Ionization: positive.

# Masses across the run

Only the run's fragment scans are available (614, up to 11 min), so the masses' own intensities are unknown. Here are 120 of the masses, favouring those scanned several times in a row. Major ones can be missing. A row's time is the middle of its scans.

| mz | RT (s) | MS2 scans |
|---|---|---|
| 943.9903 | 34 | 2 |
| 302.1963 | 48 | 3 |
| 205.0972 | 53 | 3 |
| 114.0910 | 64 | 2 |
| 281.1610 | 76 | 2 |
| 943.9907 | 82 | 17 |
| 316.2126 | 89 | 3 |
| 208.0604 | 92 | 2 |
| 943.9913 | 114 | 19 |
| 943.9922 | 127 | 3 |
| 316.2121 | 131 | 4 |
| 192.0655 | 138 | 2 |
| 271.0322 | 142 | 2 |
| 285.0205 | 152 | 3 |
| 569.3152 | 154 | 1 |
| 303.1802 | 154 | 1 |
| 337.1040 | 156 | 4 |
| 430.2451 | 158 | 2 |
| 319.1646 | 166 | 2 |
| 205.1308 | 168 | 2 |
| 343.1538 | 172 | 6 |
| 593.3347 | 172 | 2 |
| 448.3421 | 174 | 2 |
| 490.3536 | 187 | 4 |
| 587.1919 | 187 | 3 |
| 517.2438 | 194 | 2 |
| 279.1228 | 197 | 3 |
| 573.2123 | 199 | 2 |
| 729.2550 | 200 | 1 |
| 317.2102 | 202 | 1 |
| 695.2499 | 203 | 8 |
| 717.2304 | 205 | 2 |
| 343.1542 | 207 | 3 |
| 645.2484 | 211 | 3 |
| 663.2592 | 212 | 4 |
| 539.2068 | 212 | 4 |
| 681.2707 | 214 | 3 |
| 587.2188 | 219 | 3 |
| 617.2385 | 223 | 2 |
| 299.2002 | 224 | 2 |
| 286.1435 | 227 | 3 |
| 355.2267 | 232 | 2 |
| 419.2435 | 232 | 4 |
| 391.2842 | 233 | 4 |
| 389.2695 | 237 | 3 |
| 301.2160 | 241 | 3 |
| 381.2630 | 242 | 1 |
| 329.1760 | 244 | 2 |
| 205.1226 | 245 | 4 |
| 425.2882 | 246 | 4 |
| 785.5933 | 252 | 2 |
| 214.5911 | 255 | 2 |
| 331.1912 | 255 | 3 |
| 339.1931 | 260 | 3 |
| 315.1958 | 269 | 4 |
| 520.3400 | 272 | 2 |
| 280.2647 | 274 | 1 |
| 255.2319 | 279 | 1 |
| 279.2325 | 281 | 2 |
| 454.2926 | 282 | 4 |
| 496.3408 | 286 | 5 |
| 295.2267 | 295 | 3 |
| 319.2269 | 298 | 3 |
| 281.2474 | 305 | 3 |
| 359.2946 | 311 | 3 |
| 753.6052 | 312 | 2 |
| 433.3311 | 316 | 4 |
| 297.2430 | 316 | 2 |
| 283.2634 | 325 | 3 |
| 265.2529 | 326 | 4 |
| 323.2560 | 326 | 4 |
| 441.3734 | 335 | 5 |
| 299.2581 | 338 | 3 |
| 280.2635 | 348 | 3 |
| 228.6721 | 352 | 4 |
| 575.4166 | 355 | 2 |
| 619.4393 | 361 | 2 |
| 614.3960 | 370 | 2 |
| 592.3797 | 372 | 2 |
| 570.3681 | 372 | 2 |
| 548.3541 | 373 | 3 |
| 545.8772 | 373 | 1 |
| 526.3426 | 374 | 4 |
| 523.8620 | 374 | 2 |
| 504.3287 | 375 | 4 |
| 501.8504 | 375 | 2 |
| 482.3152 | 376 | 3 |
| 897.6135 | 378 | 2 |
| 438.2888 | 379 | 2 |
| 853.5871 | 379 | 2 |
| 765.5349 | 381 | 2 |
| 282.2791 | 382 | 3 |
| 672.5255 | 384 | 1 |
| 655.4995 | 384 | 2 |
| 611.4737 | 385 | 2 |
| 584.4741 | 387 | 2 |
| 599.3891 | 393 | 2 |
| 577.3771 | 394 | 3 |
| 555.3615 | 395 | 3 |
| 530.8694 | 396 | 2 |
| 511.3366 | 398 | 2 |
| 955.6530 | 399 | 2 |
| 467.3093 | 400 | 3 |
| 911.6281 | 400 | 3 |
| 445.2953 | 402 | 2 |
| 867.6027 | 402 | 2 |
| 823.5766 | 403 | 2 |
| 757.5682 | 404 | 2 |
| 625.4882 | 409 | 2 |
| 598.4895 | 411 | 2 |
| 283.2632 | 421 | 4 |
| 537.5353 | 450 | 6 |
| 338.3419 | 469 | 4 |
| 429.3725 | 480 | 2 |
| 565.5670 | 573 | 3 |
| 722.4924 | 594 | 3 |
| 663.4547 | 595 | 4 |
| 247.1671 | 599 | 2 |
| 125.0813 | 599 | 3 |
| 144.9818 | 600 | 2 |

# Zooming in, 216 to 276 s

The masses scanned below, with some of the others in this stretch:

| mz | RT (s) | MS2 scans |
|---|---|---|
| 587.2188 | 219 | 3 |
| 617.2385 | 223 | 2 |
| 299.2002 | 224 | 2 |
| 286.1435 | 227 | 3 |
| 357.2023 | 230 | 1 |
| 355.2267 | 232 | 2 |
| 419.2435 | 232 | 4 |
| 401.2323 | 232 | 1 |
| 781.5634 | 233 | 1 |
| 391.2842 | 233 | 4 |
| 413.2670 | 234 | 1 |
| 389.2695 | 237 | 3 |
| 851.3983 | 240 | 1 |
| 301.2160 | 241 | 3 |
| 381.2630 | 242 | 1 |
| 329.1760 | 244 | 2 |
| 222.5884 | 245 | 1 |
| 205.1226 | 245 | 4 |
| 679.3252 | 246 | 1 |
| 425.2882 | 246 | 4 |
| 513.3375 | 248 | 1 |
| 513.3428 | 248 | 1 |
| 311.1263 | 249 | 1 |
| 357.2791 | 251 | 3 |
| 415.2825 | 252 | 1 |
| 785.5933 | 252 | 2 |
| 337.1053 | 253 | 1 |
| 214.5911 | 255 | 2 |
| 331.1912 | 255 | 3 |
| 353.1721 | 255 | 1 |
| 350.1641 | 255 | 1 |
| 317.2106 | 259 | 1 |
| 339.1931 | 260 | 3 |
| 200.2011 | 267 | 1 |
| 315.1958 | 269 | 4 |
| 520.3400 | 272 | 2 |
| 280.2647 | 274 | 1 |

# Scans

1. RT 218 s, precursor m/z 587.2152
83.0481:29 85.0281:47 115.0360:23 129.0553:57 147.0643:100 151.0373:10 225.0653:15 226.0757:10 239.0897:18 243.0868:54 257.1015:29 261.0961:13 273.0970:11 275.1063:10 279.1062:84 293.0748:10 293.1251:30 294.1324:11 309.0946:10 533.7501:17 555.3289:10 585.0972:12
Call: Tentative composition C23H39O17+. A better scan would help confirm this.

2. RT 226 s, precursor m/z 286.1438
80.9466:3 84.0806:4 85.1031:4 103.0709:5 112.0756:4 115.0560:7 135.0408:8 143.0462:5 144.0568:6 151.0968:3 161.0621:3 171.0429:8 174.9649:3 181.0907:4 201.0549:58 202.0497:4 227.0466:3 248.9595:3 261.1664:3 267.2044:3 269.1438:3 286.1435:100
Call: The ion is C17H20NO3+. Class: Benzodioxoles.

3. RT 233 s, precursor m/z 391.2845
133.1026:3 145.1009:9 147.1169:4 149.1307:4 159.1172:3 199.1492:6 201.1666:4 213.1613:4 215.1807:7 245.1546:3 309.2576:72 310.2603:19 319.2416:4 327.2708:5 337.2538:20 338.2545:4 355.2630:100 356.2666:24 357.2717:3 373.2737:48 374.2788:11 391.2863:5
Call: Level 2: 12-Ketolithocholic acid | C24H38O4 | [M+H]+ | O=C(O)CCC(C)C1CCC2C3CCC4CC(O)CCC4(C)C3CC(=O)C12C. Compound class: Lipids and lipid-like molecules / Steroids and steroid derivatives.

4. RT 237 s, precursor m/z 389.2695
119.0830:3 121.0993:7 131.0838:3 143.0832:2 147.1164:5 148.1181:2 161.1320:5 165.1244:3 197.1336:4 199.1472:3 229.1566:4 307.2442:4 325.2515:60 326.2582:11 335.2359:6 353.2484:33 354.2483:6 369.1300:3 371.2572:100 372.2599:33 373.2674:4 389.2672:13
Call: The ion is C24H37O4+. Class: Steroids and steroid derivatives.

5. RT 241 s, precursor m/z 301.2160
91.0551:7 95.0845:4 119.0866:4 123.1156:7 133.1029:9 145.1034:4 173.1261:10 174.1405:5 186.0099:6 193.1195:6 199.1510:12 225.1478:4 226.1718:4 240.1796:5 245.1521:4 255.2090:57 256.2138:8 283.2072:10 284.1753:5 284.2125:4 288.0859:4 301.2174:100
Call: The ion is C20H29O2+.
Possible structures for C20H30O3 [M+H-H2O]+ (probability):
- (Ent-7alpha)-7-Hydroxy-8(14),15-pimaradien-19-oic acid, C=CC1(C)C=C2C(O)CC3C(C)(C(=O)O)CCCC3(C)C2CC1: 0.14
- something else: 0.86

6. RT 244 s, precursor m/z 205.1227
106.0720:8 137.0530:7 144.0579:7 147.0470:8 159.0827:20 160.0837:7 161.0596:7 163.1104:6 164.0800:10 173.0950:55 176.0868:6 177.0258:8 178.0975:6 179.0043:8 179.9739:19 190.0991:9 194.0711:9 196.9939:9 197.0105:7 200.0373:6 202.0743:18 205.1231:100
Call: Assigned ions: 173.0950 C12H13O+, 161.0596 C10H9O2+. Tentative composition C13H17O2+.

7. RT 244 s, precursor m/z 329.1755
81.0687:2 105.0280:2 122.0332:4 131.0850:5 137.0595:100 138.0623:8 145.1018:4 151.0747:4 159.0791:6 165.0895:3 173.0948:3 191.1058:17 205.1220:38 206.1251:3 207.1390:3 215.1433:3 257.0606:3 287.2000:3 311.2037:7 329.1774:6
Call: Fragments: 205.1220 C13H17O2+, 191.1058 C12H15O2+, 151.0747 C9H11O2+, 137.0595 C8H9O2+, 131.0850 C10H11+. Ion C20H25O4+, likely [M+H]+ of C20H24O4; structure open.

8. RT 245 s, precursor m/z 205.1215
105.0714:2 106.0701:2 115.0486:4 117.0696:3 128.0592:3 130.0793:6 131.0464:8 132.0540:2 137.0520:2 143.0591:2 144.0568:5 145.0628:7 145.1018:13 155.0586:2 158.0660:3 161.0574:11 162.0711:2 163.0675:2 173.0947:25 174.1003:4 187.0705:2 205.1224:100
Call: Losses from the precursor: CH4O to 173.0947. The ion is C13H17O2+. A better scan would help confirm this.

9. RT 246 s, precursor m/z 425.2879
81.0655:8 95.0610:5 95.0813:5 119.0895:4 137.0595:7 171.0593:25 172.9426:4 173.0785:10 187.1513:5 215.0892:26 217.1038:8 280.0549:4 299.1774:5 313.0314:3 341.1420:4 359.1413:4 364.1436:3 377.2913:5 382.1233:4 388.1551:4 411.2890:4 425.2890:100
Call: Fragments: 217.1038 C8H18NaO5+, 215.0892 C8H16NaO5+, 173.0785 C6H14NaO4+, 137.0595 C8H9O2+. Tentative composition C22H42NaO6+.

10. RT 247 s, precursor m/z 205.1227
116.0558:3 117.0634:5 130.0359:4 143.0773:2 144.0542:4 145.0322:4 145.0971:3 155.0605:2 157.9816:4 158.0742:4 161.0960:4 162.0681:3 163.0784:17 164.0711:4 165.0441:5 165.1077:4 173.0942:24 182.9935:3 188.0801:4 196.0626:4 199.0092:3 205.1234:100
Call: Tentative composition C13H17O2+.

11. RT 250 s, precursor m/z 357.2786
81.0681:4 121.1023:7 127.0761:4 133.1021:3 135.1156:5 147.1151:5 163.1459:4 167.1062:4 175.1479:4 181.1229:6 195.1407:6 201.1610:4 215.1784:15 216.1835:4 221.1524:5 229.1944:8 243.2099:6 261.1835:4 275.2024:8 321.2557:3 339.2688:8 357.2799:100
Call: The ion is C24H37O2+. Class: Steroids and steroid derivatives.

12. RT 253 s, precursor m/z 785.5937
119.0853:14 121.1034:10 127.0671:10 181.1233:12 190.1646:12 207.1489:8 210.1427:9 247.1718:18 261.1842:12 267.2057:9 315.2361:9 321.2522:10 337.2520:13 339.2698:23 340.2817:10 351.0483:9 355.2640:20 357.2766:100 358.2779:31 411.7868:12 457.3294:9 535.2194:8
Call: Fragment formulas: 357.2766 C24H37O2+, 355.2640 C24H35O2+, 339.2698 C24H35O+. The ion is C48H81O8+.

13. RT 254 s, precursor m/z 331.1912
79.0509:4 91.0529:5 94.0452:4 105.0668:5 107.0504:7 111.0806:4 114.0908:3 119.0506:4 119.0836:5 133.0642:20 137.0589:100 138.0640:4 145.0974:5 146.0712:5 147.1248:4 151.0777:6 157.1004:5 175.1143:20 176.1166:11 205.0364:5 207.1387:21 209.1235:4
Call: Tentatively dihydroguaiaretic acid, COc1cc(CC(C)C(C)Cc2ccc(O)c(OC)c2)ccc1O (C20H26O4, [M+H]+). A better scan would help confirm this.
Possible structures for C20H26O4 [M+H]+ (probability):
- dihydroguaiaretic acid, COc1cc(CC(C)C(C)Cc2ccc(O)c(OC)c2)ccc1O: 0.67
- dimethylnordihydroguarierate acid, COc1ccc(CC(C)C(C)Cc2ccc(OC)c(O)c2)cc1O: 0.03
- something else: 0.30

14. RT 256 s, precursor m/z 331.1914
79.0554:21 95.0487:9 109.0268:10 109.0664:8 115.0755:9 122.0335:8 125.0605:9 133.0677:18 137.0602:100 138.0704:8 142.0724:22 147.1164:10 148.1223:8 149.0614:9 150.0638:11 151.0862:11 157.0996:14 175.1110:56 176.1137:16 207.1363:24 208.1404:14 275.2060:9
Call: Peaks explained: 207.1363 C13H19O2+, 175.1110 C12H15O+, 147.1164 C11H15+, 137.0602 C8H9O2+. Ion C20H27O4+, likely [M+H]+ of C20H26O4; structure open. Class: Dibenzylbutane lignans.
Possible structures for C20H26O4 [M+H]+ (probability):
- dihydroguaiaretic acid, COc1cc(CC(C)C(C)Cc2ccc(O)c(OC)c2)ccc1O: 0.46
- dimethylnordihydroguarierate acid, COc1ccc(CC(C)C(C)Cc2ccc(OC)c(O)c2)cc1O: 0.08
- something else: 0.46

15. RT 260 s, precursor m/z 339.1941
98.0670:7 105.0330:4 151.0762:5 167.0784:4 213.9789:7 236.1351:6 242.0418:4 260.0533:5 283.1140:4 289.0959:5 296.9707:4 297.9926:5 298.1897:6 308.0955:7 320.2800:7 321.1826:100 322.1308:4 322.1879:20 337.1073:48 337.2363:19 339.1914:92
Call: Losses from the precursor: H2O to 321.1826. Ion C20H28NaO3+, likely [M+Na]+ of C20H28O3; structure open. A better scan would help confirm this.
Possible structures for C20H28O3 [M+Na]+ (probability):
- CC(C)(O)c1ccc2c(c1)CCC1C(C)(C(=O)O)CCCC21C: 0.27
- CC(C)c1ccc2c(c1)C(O)CC1C(C)(C(=O)O)CCCC21C: 0.15
- something else: 0.58

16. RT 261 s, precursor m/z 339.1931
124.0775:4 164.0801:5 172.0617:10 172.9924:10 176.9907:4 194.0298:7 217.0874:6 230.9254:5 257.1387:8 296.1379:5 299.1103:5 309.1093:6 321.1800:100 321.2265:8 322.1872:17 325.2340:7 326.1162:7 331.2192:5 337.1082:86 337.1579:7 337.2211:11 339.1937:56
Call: The ion is C20H28NaO3+. A better scan would help confirm this.

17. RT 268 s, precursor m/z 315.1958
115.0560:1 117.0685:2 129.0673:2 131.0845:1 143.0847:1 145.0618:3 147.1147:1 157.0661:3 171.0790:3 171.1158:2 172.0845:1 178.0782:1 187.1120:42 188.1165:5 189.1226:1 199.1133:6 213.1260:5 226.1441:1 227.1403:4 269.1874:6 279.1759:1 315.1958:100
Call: Tentatively CC(C)c1ccc2c(c1)C(=O)CC1C(C)(C(=O)O)CCCC21C or a related isomer (C20H26O3, [M+H]+). A better scan would help confirm this.
Possible structures for C20H26O3 [M+H]+ (probability):
- CC(C)c1ccc2c(c1)C(=O)CC1C(C)(C(=O)O)CCCC21C: 0.40
- CC(C)c1ccc2c(c1)C(=O)CC1C(C)(OC=O)CCCC21C: 0.11
- something else: 0.49

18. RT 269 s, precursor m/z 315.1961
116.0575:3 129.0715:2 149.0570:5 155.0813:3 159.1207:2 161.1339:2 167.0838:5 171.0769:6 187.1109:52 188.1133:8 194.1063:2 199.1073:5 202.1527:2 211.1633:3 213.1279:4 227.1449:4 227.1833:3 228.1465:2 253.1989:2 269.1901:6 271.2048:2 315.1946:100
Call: Losses from the precursor: CH2O2 to 269.1901. Tentatively CC(C)c1ccc2c(c1)C(=O)CC1C(C)(C(=O)O)CCCC21C or a related isomer (C20H26O3, [M+H]+). Class: Prenol lipids.
Possible structures for C20H26O3 [M+H]+ (probability):
- CC(C)c1ccc2c(c1)C(=O)CC1C(C)(C(=O)O)CCCC21C: 0.45
- CC(C)c1ccc2c(c1)C(=O)C(O)C1C(C)(C=O)CCCC21C: 0.04
- something else: 0.51

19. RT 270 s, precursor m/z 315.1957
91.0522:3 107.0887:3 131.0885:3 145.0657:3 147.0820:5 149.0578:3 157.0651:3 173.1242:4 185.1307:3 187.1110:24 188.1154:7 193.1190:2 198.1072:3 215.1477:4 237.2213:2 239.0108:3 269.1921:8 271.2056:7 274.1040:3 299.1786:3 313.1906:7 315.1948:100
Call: Losses from the precursor: CO2 to 271.2056. Likely CC(C)c1ccc2c(c1)C(=O)CC1C(C)(C(=O)O)CCCC21C or a close isomer (C20H26O3, [M+H]+).

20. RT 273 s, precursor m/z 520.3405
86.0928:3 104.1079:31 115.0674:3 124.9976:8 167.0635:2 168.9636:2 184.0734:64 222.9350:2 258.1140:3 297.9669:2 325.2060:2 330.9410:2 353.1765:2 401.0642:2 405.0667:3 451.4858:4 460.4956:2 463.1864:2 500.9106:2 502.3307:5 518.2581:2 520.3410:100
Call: Fragment formulas: 502.3307 C26H49NO6P+, 184.0734 C5H15NO4P+, 104.1079 C5H14NO+. Level 3: LPC 18:2 | C26H50NO7P | [M+H]+.

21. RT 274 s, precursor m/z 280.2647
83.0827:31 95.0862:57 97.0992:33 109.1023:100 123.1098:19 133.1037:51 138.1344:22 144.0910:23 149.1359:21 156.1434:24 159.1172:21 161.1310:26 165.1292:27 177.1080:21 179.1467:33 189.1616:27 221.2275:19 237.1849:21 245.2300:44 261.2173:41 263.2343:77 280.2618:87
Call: Tentative composition C18H34NO+.

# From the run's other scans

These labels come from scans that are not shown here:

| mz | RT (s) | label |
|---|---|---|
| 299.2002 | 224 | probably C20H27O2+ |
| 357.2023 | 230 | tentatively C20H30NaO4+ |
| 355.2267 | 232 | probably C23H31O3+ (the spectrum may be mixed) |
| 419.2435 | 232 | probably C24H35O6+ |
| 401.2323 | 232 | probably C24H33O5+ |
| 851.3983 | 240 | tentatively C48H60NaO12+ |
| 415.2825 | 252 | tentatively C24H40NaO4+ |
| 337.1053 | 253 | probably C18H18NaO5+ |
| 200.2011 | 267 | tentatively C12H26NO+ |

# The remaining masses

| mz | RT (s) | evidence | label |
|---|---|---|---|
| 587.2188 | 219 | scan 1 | tentatively C23H39O17+ |
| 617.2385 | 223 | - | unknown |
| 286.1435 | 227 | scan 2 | C17H20NO3+ |
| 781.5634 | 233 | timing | probably [2M+H]+ of the molecule that gives 391.2842 (putatively 12-Ketolithocholic acid) |
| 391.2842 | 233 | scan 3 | putatively 12-Ketolithocholic acid, C24H38O4 [M+H]+ |
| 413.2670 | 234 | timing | probably [M+Na]+ of the molecule that gives 391.2842 (putatively 12-Ketolithocholic acid) |
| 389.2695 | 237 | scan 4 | C24H37O4+ |
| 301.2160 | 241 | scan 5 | C20H29O2+ |
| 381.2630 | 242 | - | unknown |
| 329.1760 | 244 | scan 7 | probably C20H24O4 [M+H]+ |
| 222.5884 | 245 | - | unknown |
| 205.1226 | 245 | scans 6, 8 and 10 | tentatively C13H17O2+ |
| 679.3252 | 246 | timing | probably [2M+Na]+ of the molecule that gives 329.1760 (C20H24O4) |
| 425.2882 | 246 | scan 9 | tentatively C22H42NaO6+ |
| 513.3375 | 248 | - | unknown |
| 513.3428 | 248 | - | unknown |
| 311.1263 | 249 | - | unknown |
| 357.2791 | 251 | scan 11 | C24H37O2+ |
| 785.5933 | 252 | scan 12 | C48H81O8+ |
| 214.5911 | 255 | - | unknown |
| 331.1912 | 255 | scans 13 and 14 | tentatively dihydroguaiaretic acid, C20H26O4 [M+H]+ |
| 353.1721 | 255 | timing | probably [M+Na]+ of the molecule that gives 331.1912 (tentatively dihydroguaiaretic acid) |
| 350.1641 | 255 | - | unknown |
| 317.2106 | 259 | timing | probably [M+H]+ of the molecule that gives 339.1931 (C20H28O3) |
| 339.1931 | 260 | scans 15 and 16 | probably C20H28O3 [M+Na]+ |
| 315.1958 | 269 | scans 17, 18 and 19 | likely CC(C)c1ccc2c(c1)C(=O)CC1C(C)(C(=O)O)CCCC21C or an isomer, C20H26O3 [M+H]+ |
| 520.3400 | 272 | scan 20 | LPC 18:2, C26H50NO7P [M+H]+ |
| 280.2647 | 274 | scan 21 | tentatively C18H34NO+ |

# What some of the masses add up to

- At 233 s, 3 masses probably come from one molecule, putatively 12-Ketolithocholic acid (C24H38O4): 391.2842 [M+H]+, 413.2670 [M+Na]+ and 781.5634 [2M+H]+.
- At 244 s, 2 masses probably come from one molecule, C20H24O4: 329.1760 [M+H]+ and 679.3252 [2M+Na]+.
- At 255 s, 2 masses probably come from one molecule, tentatively dihydroguaiaretic acid (C20H26O4): 331.1912 [M+H]+ and 353.1721 [M+Na]+.
- At 260 s, 2 masses probably come from one molecule, C20H28O3: 339.1931 [M+Na]+ and 317.2106 [M+H]+.